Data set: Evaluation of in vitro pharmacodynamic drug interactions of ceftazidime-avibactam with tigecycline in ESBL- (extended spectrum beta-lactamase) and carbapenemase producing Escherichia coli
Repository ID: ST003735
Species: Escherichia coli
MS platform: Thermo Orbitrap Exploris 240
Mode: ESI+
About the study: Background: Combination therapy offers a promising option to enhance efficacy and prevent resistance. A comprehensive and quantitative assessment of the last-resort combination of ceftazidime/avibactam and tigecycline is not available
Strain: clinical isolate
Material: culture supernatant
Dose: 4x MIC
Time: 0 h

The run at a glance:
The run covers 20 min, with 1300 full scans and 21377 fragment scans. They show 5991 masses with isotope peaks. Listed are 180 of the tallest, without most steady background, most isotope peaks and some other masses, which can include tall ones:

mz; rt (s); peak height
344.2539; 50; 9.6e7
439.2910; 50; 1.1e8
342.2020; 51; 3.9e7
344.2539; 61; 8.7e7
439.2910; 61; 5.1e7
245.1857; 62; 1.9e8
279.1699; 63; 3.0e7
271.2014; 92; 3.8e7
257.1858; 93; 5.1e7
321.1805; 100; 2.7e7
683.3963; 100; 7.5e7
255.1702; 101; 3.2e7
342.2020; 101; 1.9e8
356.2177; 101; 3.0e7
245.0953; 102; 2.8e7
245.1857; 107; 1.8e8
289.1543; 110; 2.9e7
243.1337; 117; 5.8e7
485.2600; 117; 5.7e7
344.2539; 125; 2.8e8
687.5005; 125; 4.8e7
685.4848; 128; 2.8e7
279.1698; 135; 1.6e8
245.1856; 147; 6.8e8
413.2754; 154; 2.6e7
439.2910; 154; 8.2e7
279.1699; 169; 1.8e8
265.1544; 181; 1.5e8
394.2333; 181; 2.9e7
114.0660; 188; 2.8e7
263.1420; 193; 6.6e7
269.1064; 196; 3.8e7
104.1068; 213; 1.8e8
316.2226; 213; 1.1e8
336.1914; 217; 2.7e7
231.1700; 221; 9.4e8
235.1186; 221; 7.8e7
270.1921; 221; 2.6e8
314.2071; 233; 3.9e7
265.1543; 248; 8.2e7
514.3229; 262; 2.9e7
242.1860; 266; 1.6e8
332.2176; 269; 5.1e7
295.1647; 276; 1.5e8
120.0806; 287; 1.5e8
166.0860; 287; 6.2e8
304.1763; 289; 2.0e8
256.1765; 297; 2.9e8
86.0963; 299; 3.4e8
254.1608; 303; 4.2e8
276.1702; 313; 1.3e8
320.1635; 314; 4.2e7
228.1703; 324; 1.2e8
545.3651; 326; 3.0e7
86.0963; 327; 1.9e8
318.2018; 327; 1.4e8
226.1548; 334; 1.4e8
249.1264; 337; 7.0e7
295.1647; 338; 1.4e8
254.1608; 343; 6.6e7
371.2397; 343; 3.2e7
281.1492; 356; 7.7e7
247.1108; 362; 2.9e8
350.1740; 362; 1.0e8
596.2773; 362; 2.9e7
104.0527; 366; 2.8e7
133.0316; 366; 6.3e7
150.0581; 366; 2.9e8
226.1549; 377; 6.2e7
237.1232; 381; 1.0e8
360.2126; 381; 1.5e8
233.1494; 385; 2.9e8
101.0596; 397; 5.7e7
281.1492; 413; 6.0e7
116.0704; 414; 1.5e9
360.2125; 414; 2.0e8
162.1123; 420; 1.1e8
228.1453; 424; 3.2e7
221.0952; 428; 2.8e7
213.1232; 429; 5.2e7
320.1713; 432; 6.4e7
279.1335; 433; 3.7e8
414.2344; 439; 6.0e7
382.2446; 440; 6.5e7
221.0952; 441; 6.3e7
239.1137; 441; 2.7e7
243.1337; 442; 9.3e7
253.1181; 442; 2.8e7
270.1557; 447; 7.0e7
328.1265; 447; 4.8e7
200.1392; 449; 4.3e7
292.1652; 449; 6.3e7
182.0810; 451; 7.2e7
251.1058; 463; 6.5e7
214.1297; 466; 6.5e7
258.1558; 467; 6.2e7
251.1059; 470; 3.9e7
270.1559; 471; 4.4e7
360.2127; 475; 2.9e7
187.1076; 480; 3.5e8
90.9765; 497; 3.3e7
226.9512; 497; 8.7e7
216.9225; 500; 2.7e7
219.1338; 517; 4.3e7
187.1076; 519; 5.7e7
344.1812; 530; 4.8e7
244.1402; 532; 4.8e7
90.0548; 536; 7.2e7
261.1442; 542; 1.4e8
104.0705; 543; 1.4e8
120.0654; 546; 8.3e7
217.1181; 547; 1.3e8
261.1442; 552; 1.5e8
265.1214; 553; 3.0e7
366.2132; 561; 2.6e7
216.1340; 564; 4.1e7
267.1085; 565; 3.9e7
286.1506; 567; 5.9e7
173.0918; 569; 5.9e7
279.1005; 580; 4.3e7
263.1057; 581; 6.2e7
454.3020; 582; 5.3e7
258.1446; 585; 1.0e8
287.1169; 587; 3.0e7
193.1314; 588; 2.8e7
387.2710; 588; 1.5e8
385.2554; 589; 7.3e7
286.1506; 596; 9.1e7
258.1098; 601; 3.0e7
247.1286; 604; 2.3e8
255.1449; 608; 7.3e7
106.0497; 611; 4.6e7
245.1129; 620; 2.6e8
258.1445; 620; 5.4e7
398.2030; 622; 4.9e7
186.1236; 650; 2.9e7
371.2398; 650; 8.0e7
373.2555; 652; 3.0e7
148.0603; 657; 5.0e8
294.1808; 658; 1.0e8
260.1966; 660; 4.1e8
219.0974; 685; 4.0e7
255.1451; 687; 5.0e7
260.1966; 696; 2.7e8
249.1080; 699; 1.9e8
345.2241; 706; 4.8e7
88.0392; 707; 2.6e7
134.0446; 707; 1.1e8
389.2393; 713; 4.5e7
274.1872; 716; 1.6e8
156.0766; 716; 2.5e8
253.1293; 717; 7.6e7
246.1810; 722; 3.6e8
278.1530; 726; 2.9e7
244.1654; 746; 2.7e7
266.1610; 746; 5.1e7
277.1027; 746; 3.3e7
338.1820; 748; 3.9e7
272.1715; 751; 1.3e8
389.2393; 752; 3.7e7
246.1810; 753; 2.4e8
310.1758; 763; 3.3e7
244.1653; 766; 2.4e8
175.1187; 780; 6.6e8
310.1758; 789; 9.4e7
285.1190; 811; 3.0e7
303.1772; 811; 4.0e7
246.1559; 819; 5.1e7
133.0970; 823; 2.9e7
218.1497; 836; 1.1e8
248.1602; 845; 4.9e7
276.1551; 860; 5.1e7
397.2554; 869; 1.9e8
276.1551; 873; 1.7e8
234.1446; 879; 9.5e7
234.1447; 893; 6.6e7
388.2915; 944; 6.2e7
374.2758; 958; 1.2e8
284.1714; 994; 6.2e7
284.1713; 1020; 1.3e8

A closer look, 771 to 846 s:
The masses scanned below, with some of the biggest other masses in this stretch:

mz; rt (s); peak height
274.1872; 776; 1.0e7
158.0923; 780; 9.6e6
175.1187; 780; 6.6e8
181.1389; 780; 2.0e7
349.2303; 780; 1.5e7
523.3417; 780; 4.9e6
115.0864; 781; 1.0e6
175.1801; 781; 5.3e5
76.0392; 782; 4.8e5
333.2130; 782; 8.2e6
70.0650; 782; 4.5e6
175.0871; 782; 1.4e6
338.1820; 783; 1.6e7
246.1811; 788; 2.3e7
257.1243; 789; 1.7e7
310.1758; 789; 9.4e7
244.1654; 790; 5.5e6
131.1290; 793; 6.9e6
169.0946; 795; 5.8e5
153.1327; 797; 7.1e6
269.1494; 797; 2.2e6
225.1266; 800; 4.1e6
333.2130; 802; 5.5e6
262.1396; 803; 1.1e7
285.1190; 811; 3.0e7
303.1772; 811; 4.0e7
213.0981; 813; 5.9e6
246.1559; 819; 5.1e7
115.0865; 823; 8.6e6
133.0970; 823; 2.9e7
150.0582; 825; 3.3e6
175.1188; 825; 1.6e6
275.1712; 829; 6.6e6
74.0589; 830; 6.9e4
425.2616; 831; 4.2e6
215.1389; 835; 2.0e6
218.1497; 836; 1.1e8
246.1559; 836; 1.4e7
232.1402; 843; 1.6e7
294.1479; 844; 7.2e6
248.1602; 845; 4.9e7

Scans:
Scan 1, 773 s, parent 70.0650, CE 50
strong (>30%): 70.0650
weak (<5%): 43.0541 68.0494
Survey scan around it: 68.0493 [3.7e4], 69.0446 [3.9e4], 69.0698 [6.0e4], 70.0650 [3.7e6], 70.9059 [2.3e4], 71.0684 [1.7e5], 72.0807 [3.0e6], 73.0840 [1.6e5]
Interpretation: Ion formula C4H8N+; adduct and structure open. May be an in-source fragment.

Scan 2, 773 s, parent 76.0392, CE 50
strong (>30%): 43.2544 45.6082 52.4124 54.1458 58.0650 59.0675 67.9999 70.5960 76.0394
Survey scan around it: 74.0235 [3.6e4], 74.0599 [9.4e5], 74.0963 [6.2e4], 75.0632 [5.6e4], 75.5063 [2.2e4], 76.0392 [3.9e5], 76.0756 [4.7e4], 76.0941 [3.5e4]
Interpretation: Best ion formula, uncertain: C2H6NO2+. Some main peaks are unassigned, so the spectrum may be mixed.

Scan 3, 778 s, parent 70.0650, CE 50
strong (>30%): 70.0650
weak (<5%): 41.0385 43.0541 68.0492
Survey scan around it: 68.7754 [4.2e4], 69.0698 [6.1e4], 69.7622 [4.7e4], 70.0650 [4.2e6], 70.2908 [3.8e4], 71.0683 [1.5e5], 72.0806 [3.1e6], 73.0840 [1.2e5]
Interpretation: Ion formula C4H8N+; adduct and structure open. Confidence 0.99.
Fragment ions:
m/z 70.0650 C4H8N+ (precursor)
m/z 43.0541 C3H7+ (loss of HCN)
m/z 41.0385 C3H5+ (loss of CH3N)

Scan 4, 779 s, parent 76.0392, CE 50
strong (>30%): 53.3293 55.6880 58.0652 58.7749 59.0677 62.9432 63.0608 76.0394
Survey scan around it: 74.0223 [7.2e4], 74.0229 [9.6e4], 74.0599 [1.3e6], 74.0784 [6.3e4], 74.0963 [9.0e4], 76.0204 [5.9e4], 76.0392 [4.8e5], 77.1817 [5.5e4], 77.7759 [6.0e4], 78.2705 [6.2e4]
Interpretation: Best ion formula, uncertain: C2H6NO2+. Some main peaks are unassigned, so the spectrum may be mixed.

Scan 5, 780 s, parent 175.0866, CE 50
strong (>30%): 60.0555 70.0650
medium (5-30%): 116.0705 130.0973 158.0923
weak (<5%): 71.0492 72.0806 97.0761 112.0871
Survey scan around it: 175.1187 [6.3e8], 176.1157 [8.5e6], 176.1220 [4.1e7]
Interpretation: Not annotated. The spectrum may be mixed.

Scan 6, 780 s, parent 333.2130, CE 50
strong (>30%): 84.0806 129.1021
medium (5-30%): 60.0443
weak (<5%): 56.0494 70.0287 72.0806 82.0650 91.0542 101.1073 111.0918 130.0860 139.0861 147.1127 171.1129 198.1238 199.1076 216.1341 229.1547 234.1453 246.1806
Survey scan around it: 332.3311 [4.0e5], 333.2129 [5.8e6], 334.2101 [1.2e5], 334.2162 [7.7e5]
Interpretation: Tentatively Ser-Lys-Val, CC(C)C(NC(=O)C(CCCCN)NC(=O)C(N)CO)C(=O)O or a related isomer (C14H28N4O5, [M+H]+). Confidence 0.57. Likely class: Polypeptides.
Fragment ions:
m/z 129.1021 C6H13N2O+
m/z 84.0806 C5H10N+
m/z 60.0443 C2H6NO+

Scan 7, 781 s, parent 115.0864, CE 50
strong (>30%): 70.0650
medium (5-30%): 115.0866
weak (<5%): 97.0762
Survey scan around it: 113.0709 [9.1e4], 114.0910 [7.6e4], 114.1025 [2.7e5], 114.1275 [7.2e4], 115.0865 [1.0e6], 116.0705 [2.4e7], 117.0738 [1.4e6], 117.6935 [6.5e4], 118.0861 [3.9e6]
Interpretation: Ion formula C5H11N2O+; adduct and structure open. Confidence 1.00. Likely class: Carboxylic acids and derivatives.
Candidates, with the chance of each:
3-aminopiperidin-2-one, NC1CCCNC1=O as [M+H]+ (0.27)
Ornithine, NCCCC(N)C(=O)O as [M+H-H2O]+ (0.27)
prolinamide, NC(=O)C1CCCN1 as [M+H]+ (0.07)
other (0.39)
Fragment ions:
m/z 115.0866 C5H11N2O+ (precursor)
m/z 70.0650 C4H8N+ (loss of CH3NO)

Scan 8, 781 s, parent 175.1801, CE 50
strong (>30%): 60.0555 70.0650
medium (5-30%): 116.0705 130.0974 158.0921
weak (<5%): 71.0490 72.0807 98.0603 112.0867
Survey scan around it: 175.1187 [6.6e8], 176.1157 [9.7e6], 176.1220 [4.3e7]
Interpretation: Not annotated. The spectrum may be mixed.

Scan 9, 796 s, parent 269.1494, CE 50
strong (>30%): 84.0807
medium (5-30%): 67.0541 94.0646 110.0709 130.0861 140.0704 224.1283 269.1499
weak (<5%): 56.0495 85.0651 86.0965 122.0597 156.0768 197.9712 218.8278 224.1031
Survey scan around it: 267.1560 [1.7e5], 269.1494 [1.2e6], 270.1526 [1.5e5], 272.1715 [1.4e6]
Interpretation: C13H21N2O4+; most likely C13H20N2O4 as [M+H]+. No structure assigned. Confidence 0.91. Likely class: Carboxylic acids and derivatives.
Fragment ions:
m/z 269.1499 C13H21N2O4+ (precursor)
m/z 224.1283 C12H18NO3+ (loss of CH3NO)
m/z 140.0704 C7H10NO2+
m/z 130.0861 C6H12NO2+
m/z 94.0646 C6H8N+
m/z 84.0807 C5H10N+
m/z 67.0541 C5H7+

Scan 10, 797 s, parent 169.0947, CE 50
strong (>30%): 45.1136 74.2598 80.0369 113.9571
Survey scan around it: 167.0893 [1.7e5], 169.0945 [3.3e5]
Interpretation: Ion formula C6H14N2NaO2+; adduct and structure open. Another ion of the same compound would help confirm this. Some main peaks are unassigned, so the spectrum may be mixed.

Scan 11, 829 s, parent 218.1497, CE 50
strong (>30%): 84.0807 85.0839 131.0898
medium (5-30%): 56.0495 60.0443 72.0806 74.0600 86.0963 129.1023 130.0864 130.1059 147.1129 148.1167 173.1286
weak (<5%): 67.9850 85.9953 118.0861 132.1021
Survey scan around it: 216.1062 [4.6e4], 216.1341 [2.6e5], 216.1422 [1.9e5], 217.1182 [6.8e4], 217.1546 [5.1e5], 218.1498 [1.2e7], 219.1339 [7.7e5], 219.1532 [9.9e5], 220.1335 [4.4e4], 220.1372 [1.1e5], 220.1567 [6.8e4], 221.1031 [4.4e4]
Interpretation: Ion formula C9H20N3O3+; adduct and structure open. Confidence 0.95.
Fragment ions:
m/z 173.1286 C8H17N2O2+ (loss of CH3NO)
m/z 147.1129 C6H15N2O2+ (loss of C3H5NO)
m/z 130.0864 C6H12NO2+ (loss of C3H8N2O)
m/z 129.1023 C6H13N2O+ (loss of C3H7NO2)
m/z 86.0963 C5H12N+
m/z 84.0807 C5H10N+
m/z 74.0600 C3H8NO+
m/z 72.0806 C4H10N+
m/z 60.0443 C2H6NO+
m/z 56.0495 C3H6N+

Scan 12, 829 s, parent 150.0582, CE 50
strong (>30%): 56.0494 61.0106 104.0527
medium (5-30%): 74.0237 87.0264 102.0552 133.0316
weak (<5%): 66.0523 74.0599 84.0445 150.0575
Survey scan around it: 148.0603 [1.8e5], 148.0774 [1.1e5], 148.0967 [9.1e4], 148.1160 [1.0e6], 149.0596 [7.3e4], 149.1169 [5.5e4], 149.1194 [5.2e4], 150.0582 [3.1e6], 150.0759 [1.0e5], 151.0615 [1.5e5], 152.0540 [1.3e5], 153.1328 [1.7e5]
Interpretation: Putatively Methionine (C5H11NO2S, [M+H]+): CSCCC(N)C(=O)O. Belongs to Organic acids and derivatives / Carboxylic acids and derivatives.
Fragment ions:
m/z 150.0575 C5H12NO2S+ (precursor)
m/z 133.0316 C5H9O2S+ (loss of NH3)
m/z 104.0527 C4H10NS+ (loss of CH2O2)
m/z 102.0552 C4H8NO2+ (loss of CH4S)
m/z 87.0264 C4H7S+ (loss of CH5NO2)
m/z 84.0445 C4H6NO+
m/z 74.0599 C3H8NO+ (loss of C2H4OS)
m/z 74.0237 C2H4NO2+ (loss of C3H8S)
m/z 61.0106 C2H5S+ (loss of C3H7NO2)
m/z 56.0494 C3H6N+ (loss of C2H6O2S)

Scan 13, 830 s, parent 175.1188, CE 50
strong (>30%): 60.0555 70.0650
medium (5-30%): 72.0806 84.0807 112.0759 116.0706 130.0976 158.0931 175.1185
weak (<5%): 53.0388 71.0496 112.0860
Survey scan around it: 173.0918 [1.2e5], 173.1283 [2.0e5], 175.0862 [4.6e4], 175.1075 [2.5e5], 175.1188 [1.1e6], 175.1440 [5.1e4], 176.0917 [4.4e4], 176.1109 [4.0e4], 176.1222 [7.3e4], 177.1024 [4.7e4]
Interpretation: Putatively Arginine (C6H14N4O2, [M+H]+): N=C(N)NCCCC(N)C(=O)O. Compound class: Carboxylic acids and derivatives.
Fragment ions:
m/z 175.1185 C6H15N4O2+ (precursor)
m/z 158.0931 C6H12N3O2+ (loss of NH3)
m/z 130.0976 C5H12N3O+ (loss of CH3NO)
m/z 116.0706 C5H10NO2+ (loss of CH5N3)
m/z 112.0860 C5H10N3+ (loss of CH5NO2)
m/z 72.0806 C4H10N+
m/z 71.0496 C4H7O+
m/z 70.0650 C4H8N+

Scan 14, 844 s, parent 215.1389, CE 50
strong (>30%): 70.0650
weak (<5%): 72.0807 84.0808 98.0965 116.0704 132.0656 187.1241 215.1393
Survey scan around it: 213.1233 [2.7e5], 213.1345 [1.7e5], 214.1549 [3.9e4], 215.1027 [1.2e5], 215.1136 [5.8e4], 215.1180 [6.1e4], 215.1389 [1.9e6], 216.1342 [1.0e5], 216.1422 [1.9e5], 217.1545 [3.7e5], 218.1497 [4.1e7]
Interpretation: Likely H-Pro-Val-OH, CC(C)C(NC(=O)C1CCCN1)C(=O)O or a close isomer (C10H18N2O3, [M+H]+). Confidence 0.78. Likely class: Carboxylic acids and derivatives.
Fragment ions:
m/z 215.1393 C10H19N2O3+ (precursor)
m/z 70.0650 C4H8N+

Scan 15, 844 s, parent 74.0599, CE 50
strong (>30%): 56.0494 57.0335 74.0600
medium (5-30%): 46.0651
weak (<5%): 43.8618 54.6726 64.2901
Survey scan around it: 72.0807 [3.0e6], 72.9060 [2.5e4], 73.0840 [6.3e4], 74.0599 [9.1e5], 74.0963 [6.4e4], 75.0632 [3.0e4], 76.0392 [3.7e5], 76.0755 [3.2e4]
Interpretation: Ion formula C3H8NO+; adduct and structure open. May be an in-source fragment. Confidence 1.00.
Fragment ions:
m/z 74.0600 C3H8NO+ (precursor)
m/z 57.0335 C3H5O+ (loss of NH3)
m/z 56.0494 C3H6N+ (loss of H2O)
m/z 46.0651 C2H8N+ (loss of CO)

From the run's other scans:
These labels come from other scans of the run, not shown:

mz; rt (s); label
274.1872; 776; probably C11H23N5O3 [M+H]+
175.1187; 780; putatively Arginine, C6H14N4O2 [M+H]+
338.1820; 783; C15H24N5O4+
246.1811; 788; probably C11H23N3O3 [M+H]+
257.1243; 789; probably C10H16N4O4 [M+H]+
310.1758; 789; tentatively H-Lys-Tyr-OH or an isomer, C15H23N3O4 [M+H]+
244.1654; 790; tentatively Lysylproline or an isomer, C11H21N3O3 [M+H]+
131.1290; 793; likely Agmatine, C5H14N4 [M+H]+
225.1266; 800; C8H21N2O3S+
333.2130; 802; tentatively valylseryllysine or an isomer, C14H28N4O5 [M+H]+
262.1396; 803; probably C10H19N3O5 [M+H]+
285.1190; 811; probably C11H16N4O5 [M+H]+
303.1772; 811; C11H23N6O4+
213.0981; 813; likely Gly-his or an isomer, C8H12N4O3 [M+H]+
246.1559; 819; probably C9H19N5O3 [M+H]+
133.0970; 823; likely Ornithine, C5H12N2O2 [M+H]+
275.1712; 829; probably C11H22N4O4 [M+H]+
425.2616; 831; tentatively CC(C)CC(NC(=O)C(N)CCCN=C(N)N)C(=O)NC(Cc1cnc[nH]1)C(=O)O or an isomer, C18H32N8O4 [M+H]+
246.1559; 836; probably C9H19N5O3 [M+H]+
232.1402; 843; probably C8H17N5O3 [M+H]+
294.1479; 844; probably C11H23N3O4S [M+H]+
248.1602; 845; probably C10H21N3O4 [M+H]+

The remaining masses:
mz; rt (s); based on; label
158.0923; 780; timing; probably [M+H-NH3]+ of the molecule that gives 175.1187 (putatively Arginine)
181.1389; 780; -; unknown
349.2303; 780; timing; probably [2M+H]+ of the molecule that gives 175.1187 (putatively Arginine)
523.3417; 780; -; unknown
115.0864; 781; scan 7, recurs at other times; C5H11N2O+ (perhaps background, or a peak's tail)
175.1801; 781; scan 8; unknown
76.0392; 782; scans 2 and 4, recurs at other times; tentatively C2H6NO2+ (the spectrum may be mixed) (perhaps background, or a peak's tail)
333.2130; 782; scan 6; tentatively Ser-Lys-Val or an isomer, C14H28N4O5 [M+H]+
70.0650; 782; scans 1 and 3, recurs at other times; probably C4H8N+ (perhaps background, or a peak's tail)
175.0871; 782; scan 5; unknown
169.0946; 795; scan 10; probably C6H14N2NaO2+ (the spectrum may be mixed)
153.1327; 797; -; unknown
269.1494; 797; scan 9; probably C13H20N2O4 [M+H]+
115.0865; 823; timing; probably [M+H-H2O]+ of the molecule that gives 133.0970 (likely Ornithine)
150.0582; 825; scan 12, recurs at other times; putatively Methionine, C5H11NO2S [M+H]+ (perhaps background, or a peak's tail)
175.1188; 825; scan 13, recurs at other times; putatively Arginine, C6H14N4O2 [M+H]+ (perhaps background, or a peak's tail)
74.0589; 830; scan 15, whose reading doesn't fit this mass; unknown
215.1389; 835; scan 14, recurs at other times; likely H-Pro-Val-OH or an isomer, C10H18N2O3 [M+H]+ (perhaps background, or a peak's tail)
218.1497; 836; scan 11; C9H20N3O3+

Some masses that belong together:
- At 780 s, 3 masses probably come from one molecule, putatively Arginine (C6H14N4O2): 175.1187 [M+H]+, 349.2303 [2M+H]+ and 158.0923 [M+H-NH3]+.
- At 823 s, 2 masses probably come from one molecule, likely Ornithine (C5H12N2O2): 133.0970 [M+H]+ and 115.0865 [M+H-H2O]+.